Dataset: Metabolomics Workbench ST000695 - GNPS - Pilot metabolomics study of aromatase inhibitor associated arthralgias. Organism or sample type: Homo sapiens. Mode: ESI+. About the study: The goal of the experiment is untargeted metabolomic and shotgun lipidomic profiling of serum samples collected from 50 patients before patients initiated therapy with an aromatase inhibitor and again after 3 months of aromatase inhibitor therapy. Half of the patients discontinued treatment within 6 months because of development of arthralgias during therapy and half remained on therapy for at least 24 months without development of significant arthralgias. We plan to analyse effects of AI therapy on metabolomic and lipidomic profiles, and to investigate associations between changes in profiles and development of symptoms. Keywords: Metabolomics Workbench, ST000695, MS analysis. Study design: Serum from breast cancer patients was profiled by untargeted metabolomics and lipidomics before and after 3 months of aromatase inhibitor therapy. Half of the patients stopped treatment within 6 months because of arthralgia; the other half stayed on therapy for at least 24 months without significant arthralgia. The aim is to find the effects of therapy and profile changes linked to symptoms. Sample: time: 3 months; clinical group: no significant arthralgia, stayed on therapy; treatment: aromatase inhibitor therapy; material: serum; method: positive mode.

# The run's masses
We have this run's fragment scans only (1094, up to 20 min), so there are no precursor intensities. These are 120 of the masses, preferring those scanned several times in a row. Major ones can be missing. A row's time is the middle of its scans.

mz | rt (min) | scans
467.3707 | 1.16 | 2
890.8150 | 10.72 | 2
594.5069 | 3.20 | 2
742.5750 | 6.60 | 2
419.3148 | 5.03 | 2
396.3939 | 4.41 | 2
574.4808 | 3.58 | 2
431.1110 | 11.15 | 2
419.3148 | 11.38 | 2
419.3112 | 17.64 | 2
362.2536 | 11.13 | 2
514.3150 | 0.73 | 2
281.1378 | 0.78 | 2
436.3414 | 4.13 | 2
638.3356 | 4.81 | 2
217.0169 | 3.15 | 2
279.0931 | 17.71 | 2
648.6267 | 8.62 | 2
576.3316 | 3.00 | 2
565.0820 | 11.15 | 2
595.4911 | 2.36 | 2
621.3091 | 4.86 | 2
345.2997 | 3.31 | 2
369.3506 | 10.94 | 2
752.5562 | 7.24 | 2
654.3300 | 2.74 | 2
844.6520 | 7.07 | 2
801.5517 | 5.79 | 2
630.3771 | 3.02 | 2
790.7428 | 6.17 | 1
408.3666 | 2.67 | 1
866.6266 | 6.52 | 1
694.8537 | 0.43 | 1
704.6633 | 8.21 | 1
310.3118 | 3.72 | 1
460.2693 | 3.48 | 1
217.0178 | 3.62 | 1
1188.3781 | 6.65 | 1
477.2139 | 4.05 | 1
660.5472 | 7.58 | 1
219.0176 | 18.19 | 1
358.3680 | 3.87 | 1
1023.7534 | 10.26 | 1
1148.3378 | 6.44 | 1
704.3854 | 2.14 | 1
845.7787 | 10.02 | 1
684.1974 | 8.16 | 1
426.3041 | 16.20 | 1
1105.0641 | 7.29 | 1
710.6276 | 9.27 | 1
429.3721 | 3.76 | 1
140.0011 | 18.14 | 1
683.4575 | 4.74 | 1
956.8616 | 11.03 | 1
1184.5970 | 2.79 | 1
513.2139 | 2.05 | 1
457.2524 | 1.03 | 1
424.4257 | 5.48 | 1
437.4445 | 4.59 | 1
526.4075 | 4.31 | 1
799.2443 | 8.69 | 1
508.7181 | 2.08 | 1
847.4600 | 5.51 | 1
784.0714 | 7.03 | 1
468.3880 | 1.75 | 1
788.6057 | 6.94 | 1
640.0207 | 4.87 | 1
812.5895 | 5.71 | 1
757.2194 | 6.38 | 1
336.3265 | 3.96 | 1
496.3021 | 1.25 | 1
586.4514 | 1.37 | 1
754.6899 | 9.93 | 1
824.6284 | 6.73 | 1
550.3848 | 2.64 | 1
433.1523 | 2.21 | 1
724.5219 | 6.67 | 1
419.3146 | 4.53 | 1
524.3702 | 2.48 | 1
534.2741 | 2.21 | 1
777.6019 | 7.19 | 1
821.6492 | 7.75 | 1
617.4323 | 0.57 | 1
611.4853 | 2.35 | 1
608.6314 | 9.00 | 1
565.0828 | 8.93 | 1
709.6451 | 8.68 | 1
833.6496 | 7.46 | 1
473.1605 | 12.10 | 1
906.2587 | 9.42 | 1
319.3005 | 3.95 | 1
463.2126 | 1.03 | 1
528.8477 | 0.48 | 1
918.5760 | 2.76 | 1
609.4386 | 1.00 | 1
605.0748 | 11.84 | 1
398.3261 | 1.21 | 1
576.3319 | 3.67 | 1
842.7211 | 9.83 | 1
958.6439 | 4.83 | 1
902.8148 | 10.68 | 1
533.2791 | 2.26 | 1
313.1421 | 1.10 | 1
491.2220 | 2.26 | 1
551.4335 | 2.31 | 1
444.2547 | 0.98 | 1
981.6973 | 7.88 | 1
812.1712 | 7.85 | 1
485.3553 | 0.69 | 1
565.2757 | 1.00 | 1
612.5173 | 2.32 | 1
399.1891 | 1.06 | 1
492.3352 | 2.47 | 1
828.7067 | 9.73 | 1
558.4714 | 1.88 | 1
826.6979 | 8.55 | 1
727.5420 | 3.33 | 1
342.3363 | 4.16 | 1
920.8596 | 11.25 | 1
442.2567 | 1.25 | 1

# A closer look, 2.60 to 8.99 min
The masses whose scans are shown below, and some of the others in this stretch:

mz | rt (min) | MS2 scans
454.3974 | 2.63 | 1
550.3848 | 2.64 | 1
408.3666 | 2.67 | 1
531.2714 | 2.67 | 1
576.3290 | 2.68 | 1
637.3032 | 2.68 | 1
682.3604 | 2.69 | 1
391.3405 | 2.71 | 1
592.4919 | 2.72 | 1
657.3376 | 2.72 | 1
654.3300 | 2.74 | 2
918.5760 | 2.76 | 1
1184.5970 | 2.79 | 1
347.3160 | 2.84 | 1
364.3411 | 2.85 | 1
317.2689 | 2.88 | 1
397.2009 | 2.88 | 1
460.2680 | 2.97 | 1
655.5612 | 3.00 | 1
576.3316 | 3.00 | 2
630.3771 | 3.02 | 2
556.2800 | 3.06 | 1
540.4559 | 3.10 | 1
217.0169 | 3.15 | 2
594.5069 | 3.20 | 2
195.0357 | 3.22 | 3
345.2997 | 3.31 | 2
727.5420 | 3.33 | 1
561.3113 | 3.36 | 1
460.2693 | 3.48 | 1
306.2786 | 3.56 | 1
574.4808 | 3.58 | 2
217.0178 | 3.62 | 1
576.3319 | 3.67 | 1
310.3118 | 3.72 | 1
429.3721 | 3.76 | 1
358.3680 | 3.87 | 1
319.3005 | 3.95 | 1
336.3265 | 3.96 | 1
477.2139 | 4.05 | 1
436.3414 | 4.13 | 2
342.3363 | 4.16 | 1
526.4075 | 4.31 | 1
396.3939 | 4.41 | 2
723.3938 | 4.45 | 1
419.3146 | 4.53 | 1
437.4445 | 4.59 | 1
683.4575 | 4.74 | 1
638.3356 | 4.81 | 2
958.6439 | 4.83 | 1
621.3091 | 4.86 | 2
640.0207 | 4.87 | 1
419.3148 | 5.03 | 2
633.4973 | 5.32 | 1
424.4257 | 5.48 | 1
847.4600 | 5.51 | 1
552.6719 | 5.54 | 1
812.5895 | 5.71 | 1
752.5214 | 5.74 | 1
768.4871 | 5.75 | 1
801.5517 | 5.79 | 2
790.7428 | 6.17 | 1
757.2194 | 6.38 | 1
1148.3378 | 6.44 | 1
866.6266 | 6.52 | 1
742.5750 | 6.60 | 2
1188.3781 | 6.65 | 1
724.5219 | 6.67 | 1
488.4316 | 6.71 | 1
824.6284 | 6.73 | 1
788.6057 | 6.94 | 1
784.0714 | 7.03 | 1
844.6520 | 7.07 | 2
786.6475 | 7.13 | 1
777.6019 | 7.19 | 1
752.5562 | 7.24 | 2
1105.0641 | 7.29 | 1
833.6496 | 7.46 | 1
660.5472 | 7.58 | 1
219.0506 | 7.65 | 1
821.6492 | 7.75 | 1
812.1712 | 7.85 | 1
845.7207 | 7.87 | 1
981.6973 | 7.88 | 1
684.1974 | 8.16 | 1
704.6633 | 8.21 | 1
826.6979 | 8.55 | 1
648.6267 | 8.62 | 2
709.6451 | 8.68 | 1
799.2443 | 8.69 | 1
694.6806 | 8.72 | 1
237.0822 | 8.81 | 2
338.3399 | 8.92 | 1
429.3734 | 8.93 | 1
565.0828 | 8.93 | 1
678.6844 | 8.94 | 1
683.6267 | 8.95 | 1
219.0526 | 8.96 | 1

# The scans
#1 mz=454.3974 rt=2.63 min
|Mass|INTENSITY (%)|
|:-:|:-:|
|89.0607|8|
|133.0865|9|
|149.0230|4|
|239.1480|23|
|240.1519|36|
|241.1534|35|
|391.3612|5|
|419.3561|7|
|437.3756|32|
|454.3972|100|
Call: Mass differences fit NH3 to 437.3756. By mass alone: 89.0607 C4H9O2+.

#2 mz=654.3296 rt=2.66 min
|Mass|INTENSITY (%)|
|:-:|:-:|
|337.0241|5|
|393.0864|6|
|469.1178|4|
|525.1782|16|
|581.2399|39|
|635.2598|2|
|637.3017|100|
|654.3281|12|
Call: Ion formula probably C33H54NO8P2+. The call may need more than this one scan.

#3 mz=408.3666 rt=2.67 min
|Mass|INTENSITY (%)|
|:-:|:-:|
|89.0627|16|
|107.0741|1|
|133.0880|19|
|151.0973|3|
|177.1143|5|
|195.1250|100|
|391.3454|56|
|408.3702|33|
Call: The ion is C22H50NO5+.

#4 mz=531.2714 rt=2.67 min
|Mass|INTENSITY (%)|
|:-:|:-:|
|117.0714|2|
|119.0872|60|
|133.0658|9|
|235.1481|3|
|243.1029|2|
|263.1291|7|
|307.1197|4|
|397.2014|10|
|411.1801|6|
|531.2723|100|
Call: Ion formula probably C33H39O6+. Another ion of the same compound would help confirm this.

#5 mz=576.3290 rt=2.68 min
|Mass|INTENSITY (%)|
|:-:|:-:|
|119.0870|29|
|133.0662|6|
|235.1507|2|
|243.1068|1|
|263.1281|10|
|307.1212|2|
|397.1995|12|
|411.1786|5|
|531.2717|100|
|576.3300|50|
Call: By mass alone: 119.0870 C9H11+. Ranked ion formulas (unconfirmed): C28H51NO9P+ 0.19.

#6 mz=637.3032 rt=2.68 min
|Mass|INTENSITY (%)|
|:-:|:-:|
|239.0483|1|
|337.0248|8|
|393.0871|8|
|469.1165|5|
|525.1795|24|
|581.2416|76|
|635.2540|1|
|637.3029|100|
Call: Ion formula probably C33H51O8P2+. Another ion of the same compound would help confirm this. (p = 0.69).
Peak formulas, by exact mass:
337.0248 = C11H15O8P2+
393.0871 = C15H23O8P2+
469.1165 = C21H27O8P2+ (C12H24 lost)
525.1795 = C25H35O8P2+ (C8H16 lost)
581.2416 = C29H43O8P2+ (C4H8 lost)
637.3029 = precursor

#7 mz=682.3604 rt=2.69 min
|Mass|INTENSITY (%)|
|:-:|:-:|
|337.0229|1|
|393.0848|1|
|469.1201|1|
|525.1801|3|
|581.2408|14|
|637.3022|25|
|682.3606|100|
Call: Ranked ion formulas (unconfirmed): C35H56NO10S+ 0.21.

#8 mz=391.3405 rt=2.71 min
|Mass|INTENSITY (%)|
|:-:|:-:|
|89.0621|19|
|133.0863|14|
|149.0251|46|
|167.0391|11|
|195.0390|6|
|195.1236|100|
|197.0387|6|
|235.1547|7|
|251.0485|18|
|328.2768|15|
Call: Tentatively 2-[2-[2-(2-tetradecoxyethoxy)ethoxy]ethoxy]ethanol, CCCCCCCCCCCCCCOCCOCCOCCOCCO or a related isomer (C22H46O5, [M+H]+). A better scan would help confirm this. (p = 0.55).
Peak formulas, by exact mass:
195.1236 = C8H19O5+ (C14H28 lost)
235.1547 = C11H23O5+ (C11H24 lost)

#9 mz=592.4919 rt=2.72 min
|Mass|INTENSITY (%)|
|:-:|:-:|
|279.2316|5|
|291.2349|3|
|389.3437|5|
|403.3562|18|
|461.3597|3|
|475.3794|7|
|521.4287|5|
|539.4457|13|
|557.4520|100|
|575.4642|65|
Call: Ion formula probably C36H66NO5+. Another ion of the same compound would help confirm this.

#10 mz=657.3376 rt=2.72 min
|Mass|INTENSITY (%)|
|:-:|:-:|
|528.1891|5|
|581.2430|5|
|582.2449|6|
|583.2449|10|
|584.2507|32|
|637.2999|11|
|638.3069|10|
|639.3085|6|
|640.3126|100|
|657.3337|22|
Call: Mass differences fit NH3 to 640.3126. Ranked ion formulas (unconfirmed): C35H49N2O10+ 0.23.

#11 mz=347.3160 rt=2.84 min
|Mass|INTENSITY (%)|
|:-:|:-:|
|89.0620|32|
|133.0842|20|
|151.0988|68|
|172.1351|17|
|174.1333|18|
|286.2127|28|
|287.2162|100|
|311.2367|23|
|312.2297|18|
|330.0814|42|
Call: Ion formula probably C20H43O4+. A better scan would help confirm this.

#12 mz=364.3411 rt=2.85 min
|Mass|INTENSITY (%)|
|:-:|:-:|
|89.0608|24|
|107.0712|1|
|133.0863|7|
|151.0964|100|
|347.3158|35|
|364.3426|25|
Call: Likely 2-[2-(2-tetradecoxyethoxy)ethoxy]ethanol, CCCCCCCCCCCCCCOCCOCCOCCO or a close isomer (C20H42O4, [M+NH4]+). (p = 0.72). Class: Organooxygen compounds.
Peak formulas, by exact mass:
151.0964 = C6H15O4+
347.3158 = C20H43O4+ (NH3 lost)
364.3426 = precursor

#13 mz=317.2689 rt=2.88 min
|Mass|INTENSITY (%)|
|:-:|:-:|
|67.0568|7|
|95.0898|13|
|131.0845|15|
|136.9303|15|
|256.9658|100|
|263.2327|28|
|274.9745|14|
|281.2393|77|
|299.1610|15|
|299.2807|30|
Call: Ion formula probably C18H37O4+. A better scan would help confirm this. Some main peaks are unassigned, so the spectrum may be mixed.

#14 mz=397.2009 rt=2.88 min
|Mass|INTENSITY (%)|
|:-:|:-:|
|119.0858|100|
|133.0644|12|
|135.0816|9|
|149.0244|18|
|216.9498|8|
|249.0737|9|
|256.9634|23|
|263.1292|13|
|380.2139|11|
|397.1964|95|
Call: By mass alone: 135.0816 C9H11O+, 119.0858 C9H11+.

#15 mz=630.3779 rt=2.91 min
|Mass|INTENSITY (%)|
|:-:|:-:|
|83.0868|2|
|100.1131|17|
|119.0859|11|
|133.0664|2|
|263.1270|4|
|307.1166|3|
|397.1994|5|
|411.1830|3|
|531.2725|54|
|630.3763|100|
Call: By mass alone: 119.0859 C9H11+, 100.1131 C6H14N+.

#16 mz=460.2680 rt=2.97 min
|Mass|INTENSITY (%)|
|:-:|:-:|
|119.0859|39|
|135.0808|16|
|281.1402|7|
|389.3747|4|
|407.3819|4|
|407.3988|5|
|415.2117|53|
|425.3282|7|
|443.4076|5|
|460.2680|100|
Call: Ion formula probably C26H38NO6+. (p = 0.59).
Peak formulas, by exact mass:
119.0859 = C9H11+
135.0808 = C9H11O+
281.1402 = C15H21O5+ (C11H17NO lost)
415.2117 = C24H31O6+ (C2H7N lost)
460.2680 = precursor

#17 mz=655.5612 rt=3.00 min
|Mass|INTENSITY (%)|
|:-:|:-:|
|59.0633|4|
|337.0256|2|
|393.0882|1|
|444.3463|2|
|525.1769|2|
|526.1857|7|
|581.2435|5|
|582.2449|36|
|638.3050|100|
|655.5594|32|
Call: The ion is C38H75N2O6+. Another ion of the same compound would help confirm this. Some main peaks are unassigned, so the spectrum may be mixed.

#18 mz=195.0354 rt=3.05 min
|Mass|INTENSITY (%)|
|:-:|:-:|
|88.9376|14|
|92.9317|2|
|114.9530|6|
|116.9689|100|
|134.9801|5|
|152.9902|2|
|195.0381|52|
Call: Reads as inorganic or metal-containing ion. (p = 0.80)

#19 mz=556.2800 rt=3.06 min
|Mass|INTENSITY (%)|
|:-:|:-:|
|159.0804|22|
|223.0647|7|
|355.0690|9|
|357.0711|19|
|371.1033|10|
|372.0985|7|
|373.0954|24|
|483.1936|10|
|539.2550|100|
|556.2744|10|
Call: Mass differences fit NH3 to 539.2550. Ranked ion formulas (unconfirmed): C31H37F3N3O3+ 0.13.

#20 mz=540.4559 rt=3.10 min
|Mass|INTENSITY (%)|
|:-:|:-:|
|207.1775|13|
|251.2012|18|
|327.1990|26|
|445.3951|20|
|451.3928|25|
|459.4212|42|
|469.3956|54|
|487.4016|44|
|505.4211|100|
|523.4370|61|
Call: Mass differences fit H2O + NH3 to 505.4211.

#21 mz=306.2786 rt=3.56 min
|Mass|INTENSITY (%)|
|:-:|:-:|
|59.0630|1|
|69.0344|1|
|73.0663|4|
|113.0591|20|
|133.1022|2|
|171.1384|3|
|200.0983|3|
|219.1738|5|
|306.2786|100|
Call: Ion formula probably C20H36NO+.

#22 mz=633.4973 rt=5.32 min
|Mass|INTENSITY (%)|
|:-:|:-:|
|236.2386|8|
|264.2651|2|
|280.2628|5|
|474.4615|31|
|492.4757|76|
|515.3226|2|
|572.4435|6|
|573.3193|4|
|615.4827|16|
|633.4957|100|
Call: The ion is C34H70N2O6P+.

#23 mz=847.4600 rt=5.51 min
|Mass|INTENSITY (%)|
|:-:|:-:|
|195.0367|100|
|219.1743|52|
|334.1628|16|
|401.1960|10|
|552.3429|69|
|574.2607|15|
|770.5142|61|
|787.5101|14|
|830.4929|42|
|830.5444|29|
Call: Ion formula probably C46H74KNaO8P+. Another ion of the same compound would help confirm this.

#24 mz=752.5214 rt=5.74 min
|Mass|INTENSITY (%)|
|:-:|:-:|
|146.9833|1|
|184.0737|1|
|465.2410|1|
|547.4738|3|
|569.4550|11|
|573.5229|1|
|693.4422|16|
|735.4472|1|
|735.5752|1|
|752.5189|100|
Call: The ion is C40H76NNaO8P+.

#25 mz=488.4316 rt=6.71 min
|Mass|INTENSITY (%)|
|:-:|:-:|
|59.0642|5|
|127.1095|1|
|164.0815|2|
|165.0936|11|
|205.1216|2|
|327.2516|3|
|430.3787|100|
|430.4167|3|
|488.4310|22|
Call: Unknown.

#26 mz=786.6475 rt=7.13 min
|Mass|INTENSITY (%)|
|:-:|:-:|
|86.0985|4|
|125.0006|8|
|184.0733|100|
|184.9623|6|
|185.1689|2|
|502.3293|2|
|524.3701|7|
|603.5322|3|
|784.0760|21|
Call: Ion formula probably C44H89N3O6P+. Another ion of the same compound would help confirm this. (p = 0.60).
Peak formulas, by exact mass:
125.0006 = C2H6O4P+

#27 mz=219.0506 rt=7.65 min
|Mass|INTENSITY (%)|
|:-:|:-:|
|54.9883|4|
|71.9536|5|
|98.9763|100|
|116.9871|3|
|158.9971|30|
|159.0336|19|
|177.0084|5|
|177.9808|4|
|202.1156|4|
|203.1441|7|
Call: Reads as metal adduct ion. (p = 0.60)

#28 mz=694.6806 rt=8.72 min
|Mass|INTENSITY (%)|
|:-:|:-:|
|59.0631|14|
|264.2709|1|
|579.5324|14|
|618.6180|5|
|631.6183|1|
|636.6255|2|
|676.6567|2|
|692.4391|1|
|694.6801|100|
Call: Reads as inorganic or metal-containing ion. (p = 0.80)

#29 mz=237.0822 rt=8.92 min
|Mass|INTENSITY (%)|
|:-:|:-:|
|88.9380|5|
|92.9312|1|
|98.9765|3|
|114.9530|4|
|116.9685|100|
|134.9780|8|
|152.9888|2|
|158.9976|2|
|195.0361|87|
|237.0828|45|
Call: Reads as inorganic or metal-containing ion. (p = 0.93)

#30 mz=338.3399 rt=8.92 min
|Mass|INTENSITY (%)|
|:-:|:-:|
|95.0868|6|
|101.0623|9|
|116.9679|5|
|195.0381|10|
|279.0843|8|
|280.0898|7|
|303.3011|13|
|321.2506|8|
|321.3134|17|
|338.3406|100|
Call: Ion formula probably C22H44NO+.

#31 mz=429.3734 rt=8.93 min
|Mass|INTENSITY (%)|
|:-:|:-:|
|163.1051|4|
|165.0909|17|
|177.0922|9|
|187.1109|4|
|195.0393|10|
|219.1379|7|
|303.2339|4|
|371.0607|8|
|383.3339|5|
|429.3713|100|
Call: The ion is C29H49O2+. A better scan would help confirm this.

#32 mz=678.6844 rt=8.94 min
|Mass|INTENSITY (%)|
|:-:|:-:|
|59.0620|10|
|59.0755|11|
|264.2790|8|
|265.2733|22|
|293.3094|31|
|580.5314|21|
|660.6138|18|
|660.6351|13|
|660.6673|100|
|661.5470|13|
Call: Reads as inorganic or metal-containing ion. A better scan would help confirm this. (p = 0.78)

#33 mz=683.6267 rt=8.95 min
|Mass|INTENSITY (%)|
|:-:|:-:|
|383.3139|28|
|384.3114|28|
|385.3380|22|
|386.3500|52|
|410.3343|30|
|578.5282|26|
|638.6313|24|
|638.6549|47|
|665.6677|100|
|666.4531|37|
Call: Ion formula probably C41H83N2O5+. Another ion of the same compound would help confirm this.

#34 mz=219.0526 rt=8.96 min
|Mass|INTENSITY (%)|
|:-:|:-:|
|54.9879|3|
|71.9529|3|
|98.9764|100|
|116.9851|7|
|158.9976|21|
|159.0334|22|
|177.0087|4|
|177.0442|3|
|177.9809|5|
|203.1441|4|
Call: Reads as metal adduct ion. (p = 0.60)

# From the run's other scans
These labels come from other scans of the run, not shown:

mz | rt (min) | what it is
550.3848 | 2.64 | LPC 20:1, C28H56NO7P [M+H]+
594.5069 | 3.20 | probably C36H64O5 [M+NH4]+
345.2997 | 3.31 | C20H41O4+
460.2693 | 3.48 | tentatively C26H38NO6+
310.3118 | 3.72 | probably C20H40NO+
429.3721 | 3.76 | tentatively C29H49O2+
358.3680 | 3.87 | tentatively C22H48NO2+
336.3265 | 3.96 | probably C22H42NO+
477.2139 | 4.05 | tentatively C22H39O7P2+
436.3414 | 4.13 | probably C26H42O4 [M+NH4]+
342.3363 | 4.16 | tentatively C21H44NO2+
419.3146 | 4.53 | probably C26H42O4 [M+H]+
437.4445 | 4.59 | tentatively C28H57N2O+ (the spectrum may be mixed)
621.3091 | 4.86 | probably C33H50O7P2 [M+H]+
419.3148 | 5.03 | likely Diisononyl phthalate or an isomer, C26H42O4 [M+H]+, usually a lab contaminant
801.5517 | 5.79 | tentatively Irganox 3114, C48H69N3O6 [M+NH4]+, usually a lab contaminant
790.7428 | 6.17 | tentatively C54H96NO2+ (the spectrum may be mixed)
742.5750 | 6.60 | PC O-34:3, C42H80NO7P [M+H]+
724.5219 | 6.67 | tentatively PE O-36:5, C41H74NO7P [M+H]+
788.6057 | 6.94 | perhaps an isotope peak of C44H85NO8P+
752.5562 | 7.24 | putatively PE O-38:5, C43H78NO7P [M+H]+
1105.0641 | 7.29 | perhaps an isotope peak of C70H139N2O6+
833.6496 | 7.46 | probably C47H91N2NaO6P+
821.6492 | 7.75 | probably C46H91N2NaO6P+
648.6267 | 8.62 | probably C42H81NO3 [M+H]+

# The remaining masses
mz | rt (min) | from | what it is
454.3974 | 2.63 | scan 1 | unlabelled
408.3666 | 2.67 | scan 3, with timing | probably [M+NH4]+ of the molecule that gives 391.3405 (C22H46O5), usually a lab contaminant
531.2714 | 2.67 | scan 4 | tentatively C33H39O6+
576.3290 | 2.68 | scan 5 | unlabelled
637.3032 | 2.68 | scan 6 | tentatively C33H51O8P2+
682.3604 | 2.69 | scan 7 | unlabelled
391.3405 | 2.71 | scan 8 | tentatively 2-[2-[2-(2-tetradecoxyethoxy)ethoxy]ethoxy]ethanol or an isomer, C22H46O5 [M+H]+, usually a lab contaminant
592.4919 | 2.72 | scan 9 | tentatively C36H66NO5+
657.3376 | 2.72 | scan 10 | unlabelled
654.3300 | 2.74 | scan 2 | tentatively C33H54NO8P2+
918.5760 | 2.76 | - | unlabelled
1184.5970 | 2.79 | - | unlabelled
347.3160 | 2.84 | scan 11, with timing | probably [M+H]+ of the molecule that gives 364.3411 (likely 2-[2-(2-tetradecoxyethoxy)ethoxy]ethanol or an isomer), usually a lab contaminant
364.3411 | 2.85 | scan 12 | likely 2-[2-(2-tetradecoxyethoxy)ethoxy]ethanol or an isomer, C20H42O4 [M+NH4]+, usually a lab contaminant
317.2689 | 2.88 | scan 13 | tentatively C18H37O4+ (the spectrum may be mixed)
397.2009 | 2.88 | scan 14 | unlabelled
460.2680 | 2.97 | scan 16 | tentatively C26H38NO6+
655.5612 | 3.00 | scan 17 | probably C38H75N2O6+ (the spectrum may be mixed)
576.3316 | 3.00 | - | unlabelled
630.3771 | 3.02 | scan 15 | unlabelled
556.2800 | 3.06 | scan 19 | unlabelled
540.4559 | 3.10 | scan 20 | unlabelled
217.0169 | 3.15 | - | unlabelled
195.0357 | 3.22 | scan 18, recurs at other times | probably an inorganic or metal-containing ion (perhaps background, or a peak's tail)
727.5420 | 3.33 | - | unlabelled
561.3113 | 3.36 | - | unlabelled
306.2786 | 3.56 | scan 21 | tentatively C20H36NO+
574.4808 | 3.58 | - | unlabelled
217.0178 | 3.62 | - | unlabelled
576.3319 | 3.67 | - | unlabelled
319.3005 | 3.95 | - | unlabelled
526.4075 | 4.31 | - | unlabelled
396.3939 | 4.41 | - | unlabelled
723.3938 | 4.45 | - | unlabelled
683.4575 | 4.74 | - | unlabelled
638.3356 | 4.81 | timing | probably [M+NH4]+ of the molecule that gives 621.3091 (C33H50O7P2)
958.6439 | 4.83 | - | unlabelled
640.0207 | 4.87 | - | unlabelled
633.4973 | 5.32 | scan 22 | probably C34H70N2O6P+
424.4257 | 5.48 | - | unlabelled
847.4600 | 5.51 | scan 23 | tentatively C46H74KNaO8P+
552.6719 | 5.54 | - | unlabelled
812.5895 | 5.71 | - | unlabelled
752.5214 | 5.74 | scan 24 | probably C40H76NNaO8P+
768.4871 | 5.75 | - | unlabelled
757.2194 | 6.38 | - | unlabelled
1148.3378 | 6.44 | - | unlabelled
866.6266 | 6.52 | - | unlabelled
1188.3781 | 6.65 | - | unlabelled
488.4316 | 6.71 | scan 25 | unlabelled
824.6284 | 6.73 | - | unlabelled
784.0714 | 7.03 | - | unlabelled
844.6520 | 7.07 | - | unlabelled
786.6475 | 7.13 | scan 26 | tentatively C44H89N3O6P+
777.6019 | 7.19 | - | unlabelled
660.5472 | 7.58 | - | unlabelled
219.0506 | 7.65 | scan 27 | probably a metal adduct ion
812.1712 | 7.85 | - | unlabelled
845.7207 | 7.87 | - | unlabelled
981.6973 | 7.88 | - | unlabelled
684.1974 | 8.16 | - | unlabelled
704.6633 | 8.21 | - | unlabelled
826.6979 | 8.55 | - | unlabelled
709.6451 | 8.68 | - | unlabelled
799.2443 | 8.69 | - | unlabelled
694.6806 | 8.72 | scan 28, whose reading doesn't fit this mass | unlabelled
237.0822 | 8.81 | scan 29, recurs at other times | probably an inorganic or metal-containing ion (perhaps background, or a peak's tail)
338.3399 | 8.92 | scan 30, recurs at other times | tentatively C22H44NO+ (perhaps background, or a peak's tail)
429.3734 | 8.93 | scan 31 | probably C29H49O2+
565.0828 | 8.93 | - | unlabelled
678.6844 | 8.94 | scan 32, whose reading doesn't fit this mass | unlabelled
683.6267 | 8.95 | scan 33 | tentatively C41H83N2O5+
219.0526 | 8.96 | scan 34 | probably a metal adduct ion

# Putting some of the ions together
- At 2.71 min, 2 masses probably come from one molecule, tentatively 2-[2-[2-(2-tetradecoxyethoxy)ethoxy]ethoxy]ethanol or an isomer (C22H46O5), usually a lab contaminant: 391.3405 [M+H]+ and 408.3666 [M+NH4]+.
- At 2.85 min, 2 masses probably come from one molecule, likely 2-[2-(2-tetradecoxyethoxy)ethoxy]ethanol or an isomer (C20H42O4), usually a lab contaminant: 364.3411 [M+NH4]+ and 347.3160 [M+H]+.
- At 4.86 min, 2 masses probably come from one molecule, C33H50O7P2: 621.3091 [M+H]+ and 638.3356 [M+NH4]+.